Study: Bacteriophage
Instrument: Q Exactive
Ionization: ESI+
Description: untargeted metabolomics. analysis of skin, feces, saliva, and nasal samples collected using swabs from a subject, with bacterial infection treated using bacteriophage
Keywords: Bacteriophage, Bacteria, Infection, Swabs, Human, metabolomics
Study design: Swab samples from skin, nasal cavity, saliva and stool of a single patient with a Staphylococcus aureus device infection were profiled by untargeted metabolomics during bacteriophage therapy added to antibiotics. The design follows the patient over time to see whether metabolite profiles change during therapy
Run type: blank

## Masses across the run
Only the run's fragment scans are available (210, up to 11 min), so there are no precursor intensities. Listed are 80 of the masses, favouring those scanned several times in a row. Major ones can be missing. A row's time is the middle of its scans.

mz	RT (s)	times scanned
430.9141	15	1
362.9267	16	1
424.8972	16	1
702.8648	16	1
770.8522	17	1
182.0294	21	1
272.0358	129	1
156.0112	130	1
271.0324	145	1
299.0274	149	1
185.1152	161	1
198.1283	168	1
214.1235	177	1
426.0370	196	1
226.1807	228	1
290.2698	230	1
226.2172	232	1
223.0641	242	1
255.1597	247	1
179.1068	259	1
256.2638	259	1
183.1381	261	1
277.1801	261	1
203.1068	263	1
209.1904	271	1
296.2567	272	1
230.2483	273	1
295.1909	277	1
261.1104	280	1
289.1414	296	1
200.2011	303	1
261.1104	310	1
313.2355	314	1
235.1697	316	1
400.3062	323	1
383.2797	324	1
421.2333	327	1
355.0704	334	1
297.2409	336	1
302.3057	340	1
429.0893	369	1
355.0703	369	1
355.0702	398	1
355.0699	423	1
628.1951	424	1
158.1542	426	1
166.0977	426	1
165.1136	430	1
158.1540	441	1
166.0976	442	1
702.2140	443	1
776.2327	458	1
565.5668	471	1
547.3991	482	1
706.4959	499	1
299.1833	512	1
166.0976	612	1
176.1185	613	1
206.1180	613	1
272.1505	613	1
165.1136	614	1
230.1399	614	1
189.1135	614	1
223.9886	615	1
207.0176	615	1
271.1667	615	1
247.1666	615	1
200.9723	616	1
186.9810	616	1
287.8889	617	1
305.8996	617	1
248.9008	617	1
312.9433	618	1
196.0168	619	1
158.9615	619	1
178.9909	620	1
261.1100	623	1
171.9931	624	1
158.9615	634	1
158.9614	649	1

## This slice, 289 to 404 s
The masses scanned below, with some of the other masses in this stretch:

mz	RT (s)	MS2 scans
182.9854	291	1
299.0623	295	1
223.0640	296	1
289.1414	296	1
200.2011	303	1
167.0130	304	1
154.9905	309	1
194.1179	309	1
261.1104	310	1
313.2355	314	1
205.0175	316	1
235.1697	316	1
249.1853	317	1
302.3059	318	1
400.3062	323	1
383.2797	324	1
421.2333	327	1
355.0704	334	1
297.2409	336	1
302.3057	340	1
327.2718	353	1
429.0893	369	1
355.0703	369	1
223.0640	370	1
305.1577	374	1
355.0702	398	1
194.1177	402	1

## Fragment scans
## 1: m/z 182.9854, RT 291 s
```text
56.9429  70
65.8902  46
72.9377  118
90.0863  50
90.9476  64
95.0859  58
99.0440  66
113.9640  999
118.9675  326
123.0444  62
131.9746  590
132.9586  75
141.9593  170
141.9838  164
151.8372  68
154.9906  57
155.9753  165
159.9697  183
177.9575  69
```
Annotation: Reads as inorganic or metal-containing ion. Confidence 0.80.

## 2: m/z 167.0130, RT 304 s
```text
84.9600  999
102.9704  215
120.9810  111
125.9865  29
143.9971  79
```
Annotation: Reads as inorganic or metal-containing ion. Confidence 0.80.

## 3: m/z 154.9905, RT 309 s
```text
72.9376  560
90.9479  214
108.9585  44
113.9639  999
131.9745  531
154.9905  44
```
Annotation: Reads as inorganic or metal-containing ion. Confidence 0.80.

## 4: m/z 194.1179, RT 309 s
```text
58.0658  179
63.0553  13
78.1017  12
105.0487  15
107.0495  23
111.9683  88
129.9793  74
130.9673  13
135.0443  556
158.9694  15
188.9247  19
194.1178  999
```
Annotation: Likely formula C11H16NO2 ([M]+, ion C11H16NO2+). Confidence 0.88.
Ranked candidates for C11H16NO2 [M]+: (4-carboxyphenyl)methyl-trimethylazanium, C[N+](C)(C)Cc1ccc(C(=O)O)cc1 (0.52); (3-carboxyphenyl)methyl-trimethylazanium, C[N+](C)(C)Cc1cccc(C(=O)O)c1 (0.06); not listed (0.42)
Fragment ions: m/z 58.0658 C3H8N+; m/z 107.0495 C7H7O+; m/z 135.0443 C8H7O2+; m/z 194.1178 precursor

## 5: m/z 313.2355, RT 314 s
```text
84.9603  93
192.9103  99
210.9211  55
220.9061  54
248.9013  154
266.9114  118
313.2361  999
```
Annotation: The ion is C16H34NaO4+. This ion alone may not settle the call.

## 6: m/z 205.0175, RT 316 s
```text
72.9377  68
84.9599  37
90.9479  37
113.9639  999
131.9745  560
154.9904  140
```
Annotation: Reads as inorganic or metal-containing ion. Confidence 0.80.

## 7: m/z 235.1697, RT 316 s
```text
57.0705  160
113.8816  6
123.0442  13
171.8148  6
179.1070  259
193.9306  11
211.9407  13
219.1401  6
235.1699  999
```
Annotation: [M+H]+ of C15H22O2, probably 3,5-Ditert-butyl-4-hydroxybenzaldehyde, CC(C)(C)c1cc(C=O)cc(C(C)(C)C)c1O. Confidence 0.88.
Ranked candidates for C15H22O2 [M+H]+: 3,5-Ditert-butyl-4-hydroxybenzaldehyde, CC(C)(C)c1cc(C=O)cc(C(C)(C)C)c1O (0.88); 3,5-Di-tert-butylsalicylaldehyde, CC(C)(C)c1cc(C=O)c(O)c(C(C)(C)C)c1 (0.06); not listed (0.06)
Fragment ions: m/z 57.0705 C4H9+ from *C(C)(C)C; m/z 123.0442 C7H7O2+; m/z 179.1070 C11H15O2+ from *c1cc(C=O)cc(C(C)(C)C)c1O; m/z 235.1699 precursor

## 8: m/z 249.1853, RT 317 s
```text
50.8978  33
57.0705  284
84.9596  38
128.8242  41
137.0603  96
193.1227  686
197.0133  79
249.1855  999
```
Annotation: [M+H]+ of C16H24O2, probably 3',5'-Bis(tert-butyl)-4'-hydroxyacetophenone, CC(=O)c1cc(C(C)(C)C)c(O)c(C(C)(C)C)c1. Confidence 0.75.
Ranked candidates for C16H24O2 [M+H]+: 3',5'-Bis(tert-butyl)-4'-hydroxyacetophenone, CC(=O)c1cc(C(C)(C)C)c(O)c(C(C)(C)C)c1 (0.75); 1-(3,5-ditert-butyl-2-hydroxyphenyl)ethanone, CC(=O)c1cc(C(C)(C)C)cc(C(C)(C)C)c1O (0.03); 7-tert-butyl-2,2,8-trimethyl-3,4-dihydrochromen-6-ol, Cc1c2c(cc(O)c1C(C)(C)C)CCC(C)(C)O2 (0.03); not listed (0.19)
Fragment ions: m/z 57.0705 C4H9+ from *C(C)(C)C; m/z 137.0603 C8H9O2+; m/z 193.1227 C12H17O2+ from *c1cc(C(C)=O)cc(C(C)(C)C)c1O; m/z 249.1855 precursor

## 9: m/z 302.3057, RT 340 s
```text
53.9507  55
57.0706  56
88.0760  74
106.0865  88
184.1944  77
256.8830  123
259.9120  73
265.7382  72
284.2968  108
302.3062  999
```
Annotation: The ion is C18H40NO2+.

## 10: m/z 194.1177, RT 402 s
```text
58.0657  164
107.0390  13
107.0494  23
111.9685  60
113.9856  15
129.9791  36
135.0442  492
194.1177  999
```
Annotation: Likely formula C11H16NO2 ([M]+, ion C11H16NO2+). Confidence 0.88.
Ranked candidates for C11H16NO2 [M]+: (4-carboxyphenyl)methyl-trimethylazanium, C[N+](C)(C)Cc1ccc(C(=O)O)cc1 (0.52); (3-carboxyphenyl)methyl-trimethylazanium, C[N+](C)(C)Cc1cccc(C(=O)O)c1 (0.06); not listed (0.42)
Fragment ions: m/z 58.0657 C3H8N+; m/z 107.0494 C7H7O+; m/z 135.0442 C8H7O2+; m/z 194.1177 precursor

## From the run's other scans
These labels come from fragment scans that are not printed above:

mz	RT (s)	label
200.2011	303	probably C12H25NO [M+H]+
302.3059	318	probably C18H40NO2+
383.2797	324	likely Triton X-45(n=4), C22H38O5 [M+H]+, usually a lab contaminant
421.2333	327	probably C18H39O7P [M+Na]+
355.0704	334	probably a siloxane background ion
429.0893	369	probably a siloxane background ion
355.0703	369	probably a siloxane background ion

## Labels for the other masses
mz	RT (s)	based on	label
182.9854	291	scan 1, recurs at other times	probably an inorganic or metal-containing ion (perhaps background, or a peak's tail)
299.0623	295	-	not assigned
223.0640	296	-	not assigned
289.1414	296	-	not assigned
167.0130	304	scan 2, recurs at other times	probably an inorganic or metal-containing ion (perhaps background, or a peak's tail)
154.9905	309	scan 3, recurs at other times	probably an inorganic or metal-containing ion (perhaps background, or a peak's tail)
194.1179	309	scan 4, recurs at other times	probably C11H16NO2 [M]+ (perhaps background, or a peak's tail)
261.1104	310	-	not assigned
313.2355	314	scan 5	probably C16H34NaO4+
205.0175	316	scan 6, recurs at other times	probably an inorganic or metal-containing ion (perhaps background, or a peak's tail)
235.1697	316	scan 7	likely 3,5-Ditert-butyl-4-hydroxybenzaldehyde, C15H22O2 [M+H]+, usually a lab contaminant
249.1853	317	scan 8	likely 3',5'-Bis(tert-butyl)-4'-hydroxyacetophenone, C16H24O2 [M+H]+, usually a lab contaminant
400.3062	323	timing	probably [M+NH4]+ of the molecule that gives 383.2797 (likely Triton X-45(n=4)), usually a lab contaminant
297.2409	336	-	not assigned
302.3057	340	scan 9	probably C18H40NO2+
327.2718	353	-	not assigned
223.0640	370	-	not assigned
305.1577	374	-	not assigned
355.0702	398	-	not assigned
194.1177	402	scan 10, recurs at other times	probably C11H16NO2 [M]+ (perhaps background, or a peak's tail)

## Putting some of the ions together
- At 324 s, 2 masses probably come from one molecule, likely Triton X-45(n=4) (C22H38O5), usually a lab contaminant: 383.2797 [M+H]+ and 400.3062 [M+NH4]+.